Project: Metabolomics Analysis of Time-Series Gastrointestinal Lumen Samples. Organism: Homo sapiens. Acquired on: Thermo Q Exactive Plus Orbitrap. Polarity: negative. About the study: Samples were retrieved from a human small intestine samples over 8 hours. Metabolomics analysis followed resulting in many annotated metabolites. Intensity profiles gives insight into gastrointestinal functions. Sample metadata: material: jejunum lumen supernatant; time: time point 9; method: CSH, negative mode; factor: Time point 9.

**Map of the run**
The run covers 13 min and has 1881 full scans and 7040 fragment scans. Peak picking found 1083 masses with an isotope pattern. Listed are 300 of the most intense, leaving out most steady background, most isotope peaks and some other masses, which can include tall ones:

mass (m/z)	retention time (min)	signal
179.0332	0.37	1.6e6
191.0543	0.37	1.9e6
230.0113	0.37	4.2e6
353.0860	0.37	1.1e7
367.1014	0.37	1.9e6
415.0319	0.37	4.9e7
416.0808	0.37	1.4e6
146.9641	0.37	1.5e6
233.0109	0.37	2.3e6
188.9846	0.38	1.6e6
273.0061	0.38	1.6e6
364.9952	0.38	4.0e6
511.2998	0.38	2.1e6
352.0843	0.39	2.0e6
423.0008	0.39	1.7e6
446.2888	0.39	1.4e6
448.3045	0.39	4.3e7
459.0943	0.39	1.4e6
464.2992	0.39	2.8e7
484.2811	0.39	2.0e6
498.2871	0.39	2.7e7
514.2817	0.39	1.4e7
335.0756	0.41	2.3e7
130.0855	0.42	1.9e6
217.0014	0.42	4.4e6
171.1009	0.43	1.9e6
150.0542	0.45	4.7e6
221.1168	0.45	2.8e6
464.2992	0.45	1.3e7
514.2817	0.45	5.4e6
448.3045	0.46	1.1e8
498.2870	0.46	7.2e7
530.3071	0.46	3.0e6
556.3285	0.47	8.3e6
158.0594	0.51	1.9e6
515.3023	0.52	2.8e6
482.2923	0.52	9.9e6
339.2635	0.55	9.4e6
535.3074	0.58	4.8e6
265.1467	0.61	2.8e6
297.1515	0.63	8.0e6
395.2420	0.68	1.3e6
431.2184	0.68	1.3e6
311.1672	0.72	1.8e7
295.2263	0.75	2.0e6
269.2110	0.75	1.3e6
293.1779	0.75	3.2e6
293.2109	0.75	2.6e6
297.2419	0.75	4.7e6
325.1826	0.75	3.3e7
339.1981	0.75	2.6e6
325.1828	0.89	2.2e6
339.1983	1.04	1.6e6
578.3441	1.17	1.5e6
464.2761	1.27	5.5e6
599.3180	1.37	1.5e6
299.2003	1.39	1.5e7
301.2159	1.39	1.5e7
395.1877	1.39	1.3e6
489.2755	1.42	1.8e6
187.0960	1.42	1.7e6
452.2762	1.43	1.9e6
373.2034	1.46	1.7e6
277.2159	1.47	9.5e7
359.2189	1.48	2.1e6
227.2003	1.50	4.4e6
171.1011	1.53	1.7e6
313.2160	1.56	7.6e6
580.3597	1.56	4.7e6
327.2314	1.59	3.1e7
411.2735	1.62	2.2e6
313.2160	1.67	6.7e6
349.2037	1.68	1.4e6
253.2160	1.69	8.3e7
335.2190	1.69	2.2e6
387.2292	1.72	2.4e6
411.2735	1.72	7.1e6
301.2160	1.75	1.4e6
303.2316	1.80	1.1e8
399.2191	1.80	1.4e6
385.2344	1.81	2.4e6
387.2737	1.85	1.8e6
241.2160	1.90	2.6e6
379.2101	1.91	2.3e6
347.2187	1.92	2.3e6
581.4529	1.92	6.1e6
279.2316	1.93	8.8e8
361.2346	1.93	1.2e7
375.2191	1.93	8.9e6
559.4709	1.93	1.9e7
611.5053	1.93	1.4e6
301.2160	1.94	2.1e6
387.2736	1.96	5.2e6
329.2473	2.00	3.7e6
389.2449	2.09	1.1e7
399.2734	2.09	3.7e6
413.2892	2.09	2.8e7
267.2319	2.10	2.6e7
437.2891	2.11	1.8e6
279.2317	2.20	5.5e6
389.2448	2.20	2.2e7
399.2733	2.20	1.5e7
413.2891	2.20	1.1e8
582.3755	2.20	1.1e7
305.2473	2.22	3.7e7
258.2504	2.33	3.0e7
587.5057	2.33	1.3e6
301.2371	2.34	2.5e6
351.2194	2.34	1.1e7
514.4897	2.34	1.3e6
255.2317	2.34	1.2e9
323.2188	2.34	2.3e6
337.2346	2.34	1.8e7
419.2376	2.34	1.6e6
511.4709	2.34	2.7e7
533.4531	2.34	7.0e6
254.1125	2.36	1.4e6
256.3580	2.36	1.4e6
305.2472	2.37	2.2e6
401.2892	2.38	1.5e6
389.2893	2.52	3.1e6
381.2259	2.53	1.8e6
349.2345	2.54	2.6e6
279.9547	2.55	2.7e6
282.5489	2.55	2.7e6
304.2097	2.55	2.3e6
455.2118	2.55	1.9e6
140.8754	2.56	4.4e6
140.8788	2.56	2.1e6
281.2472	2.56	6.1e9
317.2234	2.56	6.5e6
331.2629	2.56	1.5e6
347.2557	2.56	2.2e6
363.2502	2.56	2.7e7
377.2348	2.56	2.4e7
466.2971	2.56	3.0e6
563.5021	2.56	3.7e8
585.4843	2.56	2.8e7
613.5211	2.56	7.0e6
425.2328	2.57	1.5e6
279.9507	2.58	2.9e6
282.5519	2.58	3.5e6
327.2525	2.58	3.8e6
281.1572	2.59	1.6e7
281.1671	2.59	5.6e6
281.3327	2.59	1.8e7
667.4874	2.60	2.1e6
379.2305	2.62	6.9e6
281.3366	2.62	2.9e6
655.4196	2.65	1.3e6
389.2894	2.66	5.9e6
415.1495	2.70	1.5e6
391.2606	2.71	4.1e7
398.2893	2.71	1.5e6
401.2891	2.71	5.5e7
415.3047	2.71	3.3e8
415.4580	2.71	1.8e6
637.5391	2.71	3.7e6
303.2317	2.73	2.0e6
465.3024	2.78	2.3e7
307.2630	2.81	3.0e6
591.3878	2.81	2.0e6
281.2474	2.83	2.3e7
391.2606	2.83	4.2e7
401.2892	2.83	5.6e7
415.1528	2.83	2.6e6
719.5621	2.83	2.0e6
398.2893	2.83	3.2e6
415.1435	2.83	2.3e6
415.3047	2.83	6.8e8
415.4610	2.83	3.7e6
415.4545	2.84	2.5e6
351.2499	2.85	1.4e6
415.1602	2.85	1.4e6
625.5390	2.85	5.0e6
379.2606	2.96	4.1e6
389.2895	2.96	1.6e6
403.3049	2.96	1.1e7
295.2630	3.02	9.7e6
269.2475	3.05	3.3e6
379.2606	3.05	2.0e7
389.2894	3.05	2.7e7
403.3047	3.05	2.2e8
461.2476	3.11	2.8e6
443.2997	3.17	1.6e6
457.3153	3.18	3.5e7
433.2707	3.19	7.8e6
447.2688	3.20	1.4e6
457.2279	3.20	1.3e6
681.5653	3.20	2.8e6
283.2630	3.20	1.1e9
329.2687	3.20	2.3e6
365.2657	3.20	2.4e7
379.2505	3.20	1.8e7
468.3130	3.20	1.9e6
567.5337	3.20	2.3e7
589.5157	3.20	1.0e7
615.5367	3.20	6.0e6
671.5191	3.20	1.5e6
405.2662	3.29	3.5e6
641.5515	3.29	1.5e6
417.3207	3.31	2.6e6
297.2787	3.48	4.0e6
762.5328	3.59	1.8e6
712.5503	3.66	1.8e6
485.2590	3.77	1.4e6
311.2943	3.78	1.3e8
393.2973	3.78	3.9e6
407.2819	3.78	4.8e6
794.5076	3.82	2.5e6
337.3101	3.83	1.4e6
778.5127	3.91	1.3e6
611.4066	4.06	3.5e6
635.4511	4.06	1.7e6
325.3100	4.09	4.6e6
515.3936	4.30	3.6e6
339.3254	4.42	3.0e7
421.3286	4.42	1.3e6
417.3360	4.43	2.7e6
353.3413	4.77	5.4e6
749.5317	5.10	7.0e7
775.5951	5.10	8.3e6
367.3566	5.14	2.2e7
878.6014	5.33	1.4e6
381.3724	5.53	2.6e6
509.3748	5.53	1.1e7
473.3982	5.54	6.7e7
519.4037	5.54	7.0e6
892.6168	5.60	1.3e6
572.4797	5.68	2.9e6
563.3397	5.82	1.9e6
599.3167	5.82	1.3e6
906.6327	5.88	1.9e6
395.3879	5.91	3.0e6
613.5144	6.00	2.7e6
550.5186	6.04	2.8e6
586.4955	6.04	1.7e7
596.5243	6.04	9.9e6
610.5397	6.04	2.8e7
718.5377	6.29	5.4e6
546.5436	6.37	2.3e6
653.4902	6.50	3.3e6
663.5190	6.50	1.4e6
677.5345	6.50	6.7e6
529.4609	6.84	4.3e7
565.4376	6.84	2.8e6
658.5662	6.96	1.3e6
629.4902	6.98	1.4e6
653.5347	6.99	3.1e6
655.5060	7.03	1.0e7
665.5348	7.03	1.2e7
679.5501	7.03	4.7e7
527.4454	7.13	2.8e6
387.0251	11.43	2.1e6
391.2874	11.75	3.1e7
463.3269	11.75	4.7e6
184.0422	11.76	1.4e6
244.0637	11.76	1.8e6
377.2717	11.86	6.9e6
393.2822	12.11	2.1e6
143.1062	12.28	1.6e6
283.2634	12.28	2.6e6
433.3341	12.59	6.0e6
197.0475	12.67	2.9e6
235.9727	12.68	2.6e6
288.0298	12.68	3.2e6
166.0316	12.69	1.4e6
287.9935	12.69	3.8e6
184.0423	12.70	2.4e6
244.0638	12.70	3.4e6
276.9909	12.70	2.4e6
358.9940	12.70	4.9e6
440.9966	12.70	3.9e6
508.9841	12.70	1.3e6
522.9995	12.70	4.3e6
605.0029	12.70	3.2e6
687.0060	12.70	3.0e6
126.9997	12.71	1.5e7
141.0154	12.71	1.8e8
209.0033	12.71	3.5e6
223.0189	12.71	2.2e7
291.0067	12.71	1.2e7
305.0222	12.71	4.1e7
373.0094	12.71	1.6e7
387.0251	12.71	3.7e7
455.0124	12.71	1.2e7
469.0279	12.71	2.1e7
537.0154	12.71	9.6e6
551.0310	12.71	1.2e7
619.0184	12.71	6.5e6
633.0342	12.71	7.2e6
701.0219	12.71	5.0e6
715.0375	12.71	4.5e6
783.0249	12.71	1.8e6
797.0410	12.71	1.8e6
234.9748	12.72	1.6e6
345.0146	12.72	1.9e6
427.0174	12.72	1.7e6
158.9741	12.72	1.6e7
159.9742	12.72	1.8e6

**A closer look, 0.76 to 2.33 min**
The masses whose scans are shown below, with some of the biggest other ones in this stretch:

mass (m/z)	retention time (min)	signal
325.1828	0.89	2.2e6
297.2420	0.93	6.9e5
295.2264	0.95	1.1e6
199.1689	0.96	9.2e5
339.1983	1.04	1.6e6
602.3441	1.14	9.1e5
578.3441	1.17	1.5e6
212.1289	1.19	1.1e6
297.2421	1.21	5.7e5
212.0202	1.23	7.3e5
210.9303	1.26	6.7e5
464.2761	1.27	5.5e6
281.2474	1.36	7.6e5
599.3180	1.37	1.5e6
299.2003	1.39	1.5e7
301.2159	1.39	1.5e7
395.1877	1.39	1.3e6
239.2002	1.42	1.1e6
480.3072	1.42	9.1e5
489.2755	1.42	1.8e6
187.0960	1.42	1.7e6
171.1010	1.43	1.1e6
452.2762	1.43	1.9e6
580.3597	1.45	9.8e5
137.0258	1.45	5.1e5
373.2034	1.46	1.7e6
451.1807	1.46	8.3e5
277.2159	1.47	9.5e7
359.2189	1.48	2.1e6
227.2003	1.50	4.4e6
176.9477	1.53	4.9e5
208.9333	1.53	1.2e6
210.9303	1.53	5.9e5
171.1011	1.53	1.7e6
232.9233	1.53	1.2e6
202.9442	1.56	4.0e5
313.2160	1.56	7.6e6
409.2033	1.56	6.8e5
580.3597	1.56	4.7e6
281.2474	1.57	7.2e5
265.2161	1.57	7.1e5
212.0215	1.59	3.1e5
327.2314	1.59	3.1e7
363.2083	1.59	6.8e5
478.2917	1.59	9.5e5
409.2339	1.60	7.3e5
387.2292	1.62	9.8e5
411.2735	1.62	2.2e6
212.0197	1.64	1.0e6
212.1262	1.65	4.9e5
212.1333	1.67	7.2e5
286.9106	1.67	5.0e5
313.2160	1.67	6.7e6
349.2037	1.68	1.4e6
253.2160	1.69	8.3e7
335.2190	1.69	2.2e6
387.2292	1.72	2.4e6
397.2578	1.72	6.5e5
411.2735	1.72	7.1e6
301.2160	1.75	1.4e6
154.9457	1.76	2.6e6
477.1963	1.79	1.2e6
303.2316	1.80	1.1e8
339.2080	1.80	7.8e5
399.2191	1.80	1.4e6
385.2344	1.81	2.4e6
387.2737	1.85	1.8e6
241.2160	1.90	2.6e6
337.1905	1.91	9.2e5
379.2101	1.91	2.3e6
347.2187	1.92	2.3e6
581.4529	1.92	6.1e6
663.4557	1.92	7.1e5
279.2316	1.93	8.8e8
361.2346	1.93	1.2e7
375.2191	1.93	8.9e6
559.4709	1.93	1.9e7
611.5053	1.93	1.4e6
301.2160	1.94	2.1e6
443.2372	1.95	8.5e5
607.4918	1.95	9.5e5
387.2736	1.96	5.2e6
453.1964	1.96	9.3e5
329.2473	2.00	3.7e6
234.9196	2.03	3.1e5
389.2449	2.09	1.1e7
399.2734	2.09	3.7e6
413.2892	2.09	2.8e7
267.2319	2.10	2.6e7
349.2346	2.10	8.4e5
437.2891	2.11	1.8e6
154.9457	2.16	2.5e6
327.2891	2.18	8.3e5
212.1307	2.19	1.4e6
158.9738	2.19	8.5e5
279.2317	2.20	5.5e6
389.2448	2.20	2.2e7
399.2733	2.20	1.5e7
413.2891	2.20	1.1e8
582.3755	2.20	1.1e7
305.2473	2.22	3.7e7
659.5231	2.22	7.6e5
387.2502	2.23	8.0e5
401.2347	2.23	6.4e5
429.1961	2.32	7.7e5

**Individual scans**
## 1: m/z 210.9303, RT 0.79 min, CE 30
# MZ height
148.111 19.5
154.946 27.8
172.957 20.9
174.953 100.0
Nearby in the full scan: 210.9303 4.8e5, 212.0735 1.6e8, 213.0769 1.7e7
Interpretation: Reads as inorganic or metal-containing ion.

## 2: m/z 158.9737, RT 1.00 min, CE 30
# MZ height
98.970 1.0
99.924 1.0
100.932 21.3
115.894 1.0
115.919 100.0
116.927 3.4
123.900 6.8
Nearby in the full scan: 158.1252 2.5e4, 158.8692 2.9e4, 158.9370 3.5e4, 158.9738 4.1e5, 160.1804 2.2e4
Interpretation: Reads as inorganic or metal-containing ion.

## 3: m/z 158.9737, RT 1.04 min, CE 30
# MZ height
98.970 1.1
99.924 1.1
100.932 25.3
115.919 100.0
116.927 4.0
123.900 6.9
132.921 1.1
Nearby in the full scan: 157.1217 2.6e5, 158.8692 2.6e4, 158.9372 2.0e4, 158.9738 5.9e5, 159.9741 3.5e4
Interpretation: Reads as inorganic or metal-containing ion.

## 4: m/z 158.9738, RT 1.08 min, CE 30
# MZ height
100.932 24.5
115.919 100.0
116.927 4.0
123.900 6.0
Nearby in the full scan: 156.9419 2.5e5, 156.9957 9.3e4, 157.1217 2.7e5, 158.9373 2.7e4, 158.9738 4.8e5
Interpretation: Reads as inorganic or metal-containing ion.

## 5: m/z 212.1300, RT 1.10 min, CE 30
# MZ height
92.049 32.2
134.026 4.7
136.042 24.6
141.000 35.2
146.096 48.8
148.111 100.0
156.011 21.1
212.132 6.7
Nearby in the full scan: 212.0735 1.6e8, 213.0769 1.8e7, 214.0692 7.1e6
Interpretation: Unassigned. The spectrum may be mixed.

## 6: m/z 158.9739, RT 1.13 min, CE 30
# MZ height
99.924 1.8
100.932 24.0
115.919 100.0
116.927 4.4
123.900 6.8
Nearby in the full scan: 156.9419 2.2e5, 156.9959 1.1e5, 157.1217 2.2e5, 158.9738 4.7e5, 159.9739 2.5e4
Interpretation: Reads as inorganic or metal-containing ion.

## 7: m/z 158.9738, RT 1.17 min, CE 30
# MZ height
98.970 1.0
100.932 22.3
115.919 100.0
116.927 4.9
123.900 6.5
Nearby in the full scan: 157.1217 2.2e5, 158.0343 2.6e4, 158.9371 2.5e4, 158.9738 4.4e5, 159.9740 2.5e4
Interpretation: Reads as inorganic or metal-containing ion.

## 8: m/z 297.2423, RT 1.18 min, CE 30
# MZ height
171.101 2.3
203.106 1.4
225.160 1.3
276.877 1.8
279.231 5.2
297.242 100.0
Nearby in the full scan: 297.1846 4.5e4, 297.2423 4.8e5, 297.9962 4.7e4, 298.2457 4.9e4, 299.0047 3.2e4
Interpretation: Ion formula C18H33O3-; adduct and structure open.

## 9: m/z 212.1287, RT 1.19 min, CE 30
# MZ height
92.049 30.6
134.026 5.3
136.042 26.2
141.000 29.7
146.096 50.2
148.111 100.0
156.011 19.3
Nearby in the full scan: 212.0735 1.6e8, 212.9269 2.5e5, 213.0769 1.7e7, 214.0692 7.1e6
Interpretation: Losses from the precursor: CH2O2 + H2O to 148.111. The spectrum may be mixed.

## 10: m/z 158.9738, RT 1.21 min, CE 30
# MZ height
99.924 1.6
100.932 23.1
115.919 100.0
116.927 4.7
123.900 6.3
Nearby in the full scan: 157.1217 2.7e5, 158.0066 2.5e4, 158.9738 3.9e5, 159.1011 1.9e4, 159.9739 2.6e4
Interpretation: Reads as inorganic or metal-containing ion.

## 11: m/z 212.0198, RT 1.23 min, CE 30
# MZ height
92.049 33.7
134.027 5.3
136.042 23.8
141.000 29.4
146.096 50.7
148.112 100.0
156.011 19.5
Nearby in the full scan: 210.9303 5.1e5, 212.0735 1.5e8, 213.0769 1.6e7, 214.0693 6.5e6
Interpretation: No confident match or formula. The spectrum may be mixed.

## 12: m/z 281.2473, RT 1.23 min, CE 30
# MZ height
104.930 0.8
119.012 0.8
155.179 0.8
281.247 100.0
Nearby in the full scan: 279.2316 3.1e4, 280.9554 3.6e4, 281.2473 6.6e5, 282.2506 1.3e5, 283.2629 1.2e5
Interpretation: Ion formula C18H33O2-; adduct and structure open.

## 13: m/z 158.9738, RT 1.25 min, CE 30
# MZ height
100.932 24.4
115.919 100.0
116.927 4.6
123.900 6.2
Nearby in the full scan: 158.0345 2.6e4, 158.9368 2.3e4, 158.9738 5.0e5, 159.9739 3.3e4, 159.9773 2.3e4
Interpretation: Reads as inorganic or metal-containing ion.

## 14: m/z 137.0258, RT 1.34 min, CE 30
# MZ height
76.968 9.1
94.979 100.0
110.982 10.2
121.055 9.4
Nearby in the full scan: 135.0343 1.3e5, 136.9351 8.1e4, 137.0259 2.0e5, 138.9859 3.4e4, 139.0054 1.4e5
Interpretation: Reads as inorganic or metal-containing ion.

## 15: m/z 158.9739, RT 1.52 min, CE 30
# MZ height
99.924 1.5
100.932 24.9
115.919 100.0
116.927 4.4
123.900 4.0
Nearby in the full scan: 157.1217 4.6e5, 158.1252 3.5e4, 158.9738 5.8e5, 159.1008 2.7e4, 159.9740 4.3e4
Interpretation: Reads as inorganic or metal-containing ion.

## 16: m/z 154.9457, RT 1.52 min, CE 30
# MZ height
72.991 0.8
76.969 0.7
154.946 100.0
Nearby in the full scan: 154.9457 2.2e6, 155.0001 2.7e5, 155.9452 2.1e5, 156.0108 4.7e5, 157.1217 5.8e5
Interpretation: Reads as inorganic or metal-containing ion. A better scan would help confirm this.

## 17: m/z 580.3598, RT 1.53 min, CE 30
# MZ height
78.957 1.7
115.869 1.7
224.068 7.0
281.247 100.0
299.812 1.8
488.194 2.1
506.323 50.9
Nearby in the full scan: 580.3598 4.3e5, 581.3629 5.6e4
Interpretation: A weak lead: LPC 18:1, C26H52NO7P, [M+CH3COO]-.
Peak assignments: 506.323 C25H49NO7P- (C3H6O2 lost) | 281.247 C18H33O2- | 224.068 C7H15NO5P-

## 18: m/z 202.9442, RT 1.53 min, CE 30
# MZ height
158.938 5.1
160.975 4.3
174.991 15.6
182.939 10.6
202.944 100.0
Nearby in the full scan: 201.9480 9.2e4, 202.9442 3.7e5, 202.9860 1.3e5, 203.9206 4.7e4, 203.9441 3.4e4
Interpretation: Reads as inorganic or metal-containing ion.

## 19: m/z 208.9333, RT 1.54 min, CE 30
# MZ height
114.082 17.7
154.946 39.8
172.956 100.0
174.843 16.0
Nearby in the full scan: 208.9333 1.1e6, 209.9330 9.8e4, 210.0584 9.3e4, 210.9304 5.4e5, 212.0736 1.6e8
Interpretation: Likely formula C7H5Cl3O ([M-H]-, ion C7H4Cl3O-).
Peak assignments: 172.956 C7H3Cl2O- (HCl lost)

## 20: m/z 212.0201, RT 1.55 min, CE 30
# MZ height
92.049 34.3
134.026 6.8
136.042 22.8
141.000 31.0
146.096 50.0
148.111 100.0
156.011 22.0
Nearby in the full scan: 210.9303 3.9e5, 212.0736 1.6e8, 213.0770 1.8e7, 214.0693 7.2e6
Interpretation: Unassigned. The spectrum may be mixed.

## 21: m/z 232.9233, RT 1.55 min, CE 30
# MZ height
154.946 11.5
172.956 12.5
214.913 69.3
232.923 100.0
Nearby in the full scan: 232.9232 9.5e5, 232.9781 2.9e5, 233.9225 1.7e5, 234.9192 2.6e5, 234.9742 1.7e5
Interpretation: Reads as inorganic or metal-containing ion.

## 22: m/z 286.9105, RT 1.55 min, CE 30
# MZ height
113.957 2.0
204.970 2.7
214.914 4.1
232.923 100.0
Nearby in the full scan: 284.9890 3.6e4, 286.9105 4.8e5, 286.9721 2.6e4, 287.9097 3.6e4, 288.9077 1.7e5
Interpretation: Reads as metal adduct ion.

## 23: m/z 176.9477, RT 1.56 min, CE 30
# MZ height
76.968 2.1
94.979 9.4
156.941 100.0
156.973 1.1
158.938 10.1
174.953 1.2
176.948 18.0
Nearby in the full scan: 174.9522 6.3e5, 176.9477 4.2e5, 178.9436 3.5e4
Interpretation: Losses from the precursor: H2O to 158.938, HF to 156.941.

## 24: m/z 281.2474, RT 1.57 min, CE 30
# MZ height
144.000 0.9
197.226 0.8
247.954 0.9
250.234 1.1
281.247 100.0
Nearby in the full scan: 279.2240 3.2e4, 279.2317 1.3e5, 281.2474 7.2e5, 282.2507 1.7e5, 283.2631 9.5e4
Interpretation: Ion formula C18H33O2-; adduct and structure open.

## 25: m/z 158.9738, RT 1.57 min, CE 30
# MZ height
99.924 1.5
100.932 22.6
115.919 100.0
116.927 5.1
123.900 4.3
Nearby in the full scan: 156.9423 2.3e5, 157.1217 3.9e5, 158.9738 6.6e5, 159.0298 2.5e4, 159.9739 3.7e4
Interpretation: Reads as inorganic or metal-containing ion.

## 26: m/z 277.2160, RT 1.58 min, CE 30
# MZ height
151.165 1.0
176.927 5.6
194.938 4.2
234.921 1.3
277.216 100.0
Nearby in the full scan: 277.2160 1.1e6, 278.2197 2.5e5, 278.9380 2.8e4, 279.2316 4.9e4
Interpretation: Ion formula C18H29O2-; adduct and structure open. A better scan would help confirm this.

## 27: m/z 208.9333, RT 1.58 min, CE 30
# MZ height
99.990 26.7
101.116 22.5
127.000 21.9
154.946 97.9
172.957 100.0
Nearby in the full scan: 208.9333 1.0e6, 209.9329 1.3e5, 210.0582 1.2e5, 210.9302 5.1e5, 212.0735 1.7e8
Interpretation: Ion formula C7H4Cl3O-; adduct and structure open. A better scan would help confirm this.
Peak assignments: 172.957 C7H3Cl2O- (HCl lost)

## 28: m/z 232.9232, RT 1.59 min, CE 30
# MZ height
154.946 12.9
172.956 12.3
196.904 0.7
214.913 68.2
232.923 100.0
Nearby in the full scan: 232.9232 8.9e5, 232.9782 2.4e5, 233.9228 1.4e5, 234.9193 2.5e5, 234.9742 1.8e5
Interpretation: Reads as inorganic or metal-containing ion.

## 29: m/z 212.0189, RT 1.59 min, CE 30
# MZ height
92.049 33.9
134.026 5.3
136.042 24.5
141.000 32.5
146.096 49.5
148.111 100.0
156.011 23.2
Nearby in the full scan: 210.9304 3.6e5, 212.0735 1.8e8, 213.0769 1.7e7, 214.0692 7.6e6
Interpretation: Unassigned. The spectrum may be mixed.

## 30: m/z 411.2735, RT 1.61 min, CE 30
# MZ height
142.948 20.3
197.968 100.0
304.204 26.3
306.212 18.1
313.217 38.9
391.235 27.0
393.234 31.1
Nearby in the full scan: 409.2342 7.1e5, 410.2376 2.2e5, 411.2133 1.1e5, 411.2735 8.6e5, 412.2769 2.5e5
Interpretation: Ion formula C23H39O6-; adduct and structure open. A better scan would help confirm this. Much of the strong signal is not assigned to this ion.

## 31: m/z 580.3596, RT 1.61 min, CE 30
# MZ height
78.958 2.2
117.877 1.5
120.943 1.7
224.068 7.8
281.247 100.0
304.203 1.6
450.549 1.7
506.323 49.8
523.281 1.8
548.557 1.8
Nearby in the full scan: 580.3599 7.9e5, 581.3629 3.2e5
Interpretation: A weak lead: LPC 18:1, C26H52NO7P, [M+CH3COO]-.
Peak assignments: 506.323 C25H49NO7P- (C3H6O2 lost) | 281.247 C18H33O2- | 224.068 C7H15NO5P-

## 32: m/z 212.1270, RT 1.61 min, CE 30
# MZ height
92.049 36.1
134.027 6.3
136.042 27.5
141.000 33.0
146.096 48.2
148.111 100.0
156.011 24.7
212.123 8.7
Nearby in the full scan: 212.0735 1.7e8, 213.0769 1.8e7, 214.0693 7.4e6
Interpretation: Losses from the precursor: CH2O2 + H2O to 148.111. The spectrum may be mixed.

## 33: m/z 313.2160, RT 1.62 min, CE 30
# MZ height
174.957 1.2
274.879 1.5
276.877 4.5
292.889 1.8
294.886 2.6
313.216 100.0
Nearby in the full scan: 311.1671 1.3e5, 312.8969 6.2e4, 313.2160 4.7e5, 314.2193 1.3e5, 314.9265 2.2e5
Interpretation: Ion formula probably C21H29O2-. A better scan would help confirm this.

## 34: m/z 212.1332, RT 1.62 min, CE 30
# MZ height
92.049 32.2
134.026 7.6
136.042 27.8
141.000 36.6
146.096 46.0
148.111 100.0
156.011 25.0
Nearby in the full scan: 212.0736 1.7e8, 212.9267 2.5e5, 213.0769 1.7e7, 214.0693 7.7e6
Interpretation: No annotation. The spectrum may be mixed.

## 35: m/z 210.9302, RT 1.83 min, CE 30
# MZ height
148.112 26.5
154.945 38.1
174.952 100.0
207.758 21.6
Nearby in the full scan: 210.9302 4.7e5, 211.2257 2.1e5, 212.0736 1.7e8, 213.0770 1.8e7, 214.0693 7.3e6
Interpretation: Reads as inorganic or metal-containing ion.

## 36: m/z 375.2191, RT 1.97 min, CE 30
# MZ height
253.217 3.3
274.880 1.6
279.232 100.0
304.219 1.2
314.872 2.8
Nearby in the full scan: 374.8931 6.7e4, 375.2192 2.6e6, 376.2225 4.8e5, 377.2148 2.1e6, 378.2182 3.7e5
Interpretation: Tentative formulas, best first: C19H35O5S- 0.08.

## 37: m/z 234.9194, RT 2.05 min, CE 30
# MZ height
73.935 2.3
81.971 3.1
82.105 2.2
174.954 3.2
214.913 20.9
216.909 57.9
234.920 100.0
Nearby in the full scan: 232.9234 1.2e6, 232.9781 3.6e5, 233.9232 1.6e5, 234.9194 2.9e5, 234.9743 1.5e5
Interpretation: Losses from the precursor: H2O to 216.909, HF to 214.913.

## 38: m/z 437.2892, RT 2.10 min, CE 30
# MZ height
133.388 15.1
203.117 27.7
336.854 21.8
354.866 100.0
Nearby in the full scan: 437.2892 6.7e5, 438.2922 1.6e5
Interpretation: Ion formula probably C25H41O6-. Much of the strong signal is not assigned to this ion.

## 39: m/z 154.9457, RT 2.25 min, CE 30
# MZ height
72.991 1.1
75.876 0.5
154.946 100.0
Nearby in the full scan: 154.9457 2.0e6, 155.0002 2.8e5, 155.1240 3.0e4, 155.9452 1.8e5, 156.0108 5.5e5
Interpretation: Ion formula probably C7HCl2-. Possibly formed in the source.

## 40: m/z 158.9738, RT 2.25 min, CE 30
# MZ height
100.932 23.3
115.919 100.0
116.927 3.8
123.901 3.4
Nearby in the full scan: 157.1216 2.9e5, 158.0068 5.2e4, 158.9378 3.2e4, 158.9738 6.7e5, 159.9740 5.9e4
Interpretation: Reads as inorganic or metal-containing ion.

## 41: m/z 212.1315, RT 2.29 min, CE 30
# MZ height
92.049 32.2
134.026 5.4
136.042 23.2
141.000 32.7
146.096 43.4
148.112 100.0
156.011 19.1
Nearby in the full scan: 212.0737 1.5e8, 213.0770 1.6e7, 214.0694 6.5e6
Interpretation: Not annotated. The spectrum may be mixed.

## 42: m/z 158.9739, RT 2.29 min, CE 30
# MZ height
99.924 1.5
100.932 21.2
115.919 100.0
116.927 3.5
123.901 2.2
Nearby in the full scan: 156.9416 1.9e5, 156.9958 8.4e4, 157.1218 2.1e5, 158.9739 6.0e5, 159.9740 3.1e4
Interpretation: Reads as inorganic or metal-containing ion.

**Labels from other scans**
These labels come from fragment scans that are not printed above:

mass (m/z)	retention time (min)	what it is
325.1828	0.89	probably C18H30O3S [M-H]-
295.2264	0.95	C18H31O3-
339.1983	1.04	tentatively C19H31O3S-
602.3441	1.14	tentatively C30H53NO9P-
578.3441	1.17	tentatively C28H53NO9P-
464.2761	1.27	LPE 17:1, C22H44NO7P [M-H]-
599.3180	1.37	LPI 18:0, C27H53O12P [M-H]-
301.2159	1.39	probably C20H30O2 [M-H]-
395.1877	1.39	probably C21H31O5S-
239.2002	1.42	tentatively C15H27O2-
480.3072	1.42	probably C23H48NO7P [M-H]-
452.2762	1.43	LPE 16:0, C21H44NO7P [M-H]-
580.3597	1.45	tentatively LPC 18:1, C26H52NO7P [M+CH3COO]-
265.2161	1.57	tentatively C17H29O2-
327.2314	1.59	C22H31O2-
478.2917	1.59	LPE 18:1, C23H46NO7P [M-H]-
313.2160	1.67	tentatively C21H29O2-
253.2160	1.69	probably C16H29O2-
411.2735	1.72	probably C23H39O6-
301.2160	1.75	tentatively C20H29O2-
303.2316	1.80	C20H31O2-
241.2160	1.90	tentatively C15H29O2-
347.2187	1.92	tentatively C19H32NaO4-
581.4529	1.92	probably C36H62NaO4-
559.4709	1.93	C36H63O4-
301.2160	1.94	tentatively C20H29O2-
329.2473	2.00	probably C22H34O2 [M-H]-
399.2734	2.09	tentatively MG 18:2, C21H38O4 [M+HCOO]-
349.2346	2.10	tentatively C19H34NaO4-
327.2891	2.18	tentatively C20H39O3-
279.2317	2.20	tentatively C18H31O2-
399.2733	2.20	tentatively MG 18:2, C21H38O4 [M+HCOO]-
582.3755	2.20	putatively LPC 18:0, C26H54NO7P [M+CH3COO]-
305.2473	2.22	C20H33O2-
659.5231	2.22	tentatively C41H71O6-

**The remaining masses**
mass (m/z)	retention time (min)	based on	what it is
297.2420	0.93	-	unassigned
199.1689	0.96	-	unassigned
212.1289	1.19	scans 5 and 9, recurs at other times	unassigned (perhaps background, or a peak's tail)
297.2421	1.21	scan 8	probably C18H33O3-
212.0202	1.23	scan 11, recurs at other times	unassigned (perhaps background, or a peak's tail)
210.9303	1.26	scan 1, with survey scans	probably an isotope peak of 208.9333
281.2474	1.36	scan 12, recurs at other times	probably C18H33O2- (perhaps background, or a peak's tail)
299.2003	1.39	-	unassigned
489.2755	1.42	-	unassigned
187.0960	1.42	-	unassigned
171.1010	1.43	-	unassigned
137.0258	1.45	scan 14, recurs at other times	probably an inorganic or metal-containing ion (perhaps background, or a peak's tail)
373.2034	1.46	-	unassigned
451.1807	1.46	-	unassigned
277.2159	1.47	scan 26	probably C18H29O2-
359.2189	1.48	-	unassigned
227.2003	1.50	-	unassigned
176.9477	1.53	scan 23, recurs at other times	unassigned (perhaps background, or a peak's tail)
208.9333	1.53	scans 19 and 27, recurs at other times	probably C7H5Cl3O [M-H]- (perhaps background, or a peak's tail)
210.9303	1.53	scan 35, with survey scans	probably an isotope peak of 208.9333
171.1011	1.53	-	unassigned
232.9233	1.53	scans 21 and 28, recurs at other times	probably an inorganic or metal-containing ion (perhaps background, or a peak's tail)
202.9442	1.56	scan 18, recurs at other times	probably an inorganic or metal-containing ion (perhaps background, or a peak's tail)
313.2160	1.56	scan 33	tentatively C21H29O2-
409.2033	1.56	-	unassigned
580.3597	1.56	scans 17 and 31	tentatively LPC 18:1, C26H52NO7P [M+CH3COO]-
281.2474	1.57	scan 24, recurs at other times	probably C18H33O2- (perhaps background, or a peak's tail)
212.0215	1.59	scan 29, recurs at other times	unassigned (perhaps background, or a peak's tail)
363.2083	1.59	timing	probably [M+Cl]- of the molecule that gives 327.2314 (C22H32O2)
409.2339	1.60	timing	probably [M-H+CH3COONa]- of the molecule that gives 327.2314 (C22H32O2)
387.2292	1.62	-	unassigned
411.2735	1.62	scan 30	probably C23H39O6- (the spectrum may be mixed)
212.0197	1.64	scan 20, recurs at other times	unassigned (perhaps background, or a peak's tail)
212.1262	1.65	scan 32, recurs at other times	unassigned (perhaps background, or a peak's tail)
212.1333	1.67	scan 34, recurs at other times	unassigned (perhaps background, or a peak's tail)
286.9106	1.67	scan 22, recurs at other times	probably a metal adduct ion (perhaps background, or a peak's tail)
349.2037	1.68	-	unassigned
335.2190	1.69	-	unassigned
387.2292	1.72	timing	probably [M+Cl]- of the molecule that gives 411.2735 (C21H36O4)
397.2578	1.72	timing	probably [M+HCOO]- of the molecule that gives 411.2735 (C21H36O4)
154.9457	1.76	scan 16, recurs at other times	probably an inorganic or metal-containing ion (perhaps background, or a peak's tail)
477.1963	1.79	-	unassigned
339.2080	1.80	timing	probably [M+Cl]- of the molecule that gives 303.2316 (C20H32O2)
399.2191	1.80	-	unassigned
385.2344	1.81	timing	probably [M-H+CH3COONa]- of the molecule that gives 303.2316 (C20H32O2)
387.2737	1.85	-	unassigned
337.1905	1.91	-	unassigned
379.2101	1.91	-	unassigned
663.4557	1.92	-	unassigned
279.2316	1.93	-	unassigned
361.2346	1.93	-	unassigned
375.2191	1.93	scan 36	unassigned
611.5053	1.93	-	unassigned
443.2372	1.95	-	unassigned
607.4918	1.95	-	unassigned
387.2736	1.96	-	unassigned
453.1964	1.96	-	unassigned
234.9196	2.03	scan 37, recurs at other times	unassigned (perhaps background, or a peak's tail)
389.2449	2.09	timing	probably [M+Cl]- of the molecule that gives 399.2734 (tentatively MG 18:2)
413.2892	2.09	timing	probably [M+CH3COO]- of the molecule that gives 399.2734 (tentatively MG 18:2)
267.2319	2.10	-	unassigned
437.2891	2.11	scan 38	tentatively C25H41O6- (the spectrum may be mixed)
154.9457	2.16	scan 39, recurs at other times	tentatively C7HCl2- (perhaps background, or a peak's tail)
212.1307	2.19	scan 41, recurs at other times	unassigned (perhaps background, or a peak's tail)
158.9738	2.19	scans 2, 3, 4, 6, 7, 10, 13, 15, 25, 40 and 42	probably an inorganic or metal-containing ion
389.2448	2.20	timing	probably [M+Cl]- of the molecule that gives 399.2733 (tentatively MG 18:2)
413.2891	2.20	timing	probably [M+CH3COO]- of the molecule that gives 399.2733 (tentatively MG 18:2)
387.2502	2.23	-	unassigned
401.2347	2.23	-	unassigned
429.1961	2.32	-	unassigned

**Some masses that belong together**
- At 1.59 min, 3 masses probably come from one molecule, C22H32O2: 327.2314 [M-H]-, 363.2083 [M+Cl]- and 409.2339 [M-H+CH3COONa]-.
- At 1.72 min, 3 masses probably come from one molecule, C21H36O4: 411.2735 [M+CH3COO]-, 397.2578 [M+HCOO]- and 387.2292 [M+Cl]-.
- At 1.80 min, 3 masses probably come from one molecule, C20H32O2: 303.2316 [M-H]-, 339.2080 [M+Cl]- and 385.2344 [M-H+CH3COONa]-.
- At 2.09 min, 3 masses probably come from one molecule, tentatively MG 18:2 (C21H38O4): 399.2734 [M+HCOO]-, 413.2892 [M+CH3COO]- and 389.2449 [M+Cl]-.
- At 2.20 min, 3 masses probably come from one molecule, tentatively MG 18:2 (C21H38O4): 399.2733 [M+HCOO]-, 413.2891 [M+CH3COO]- and 389.2448 [M+Cl]-.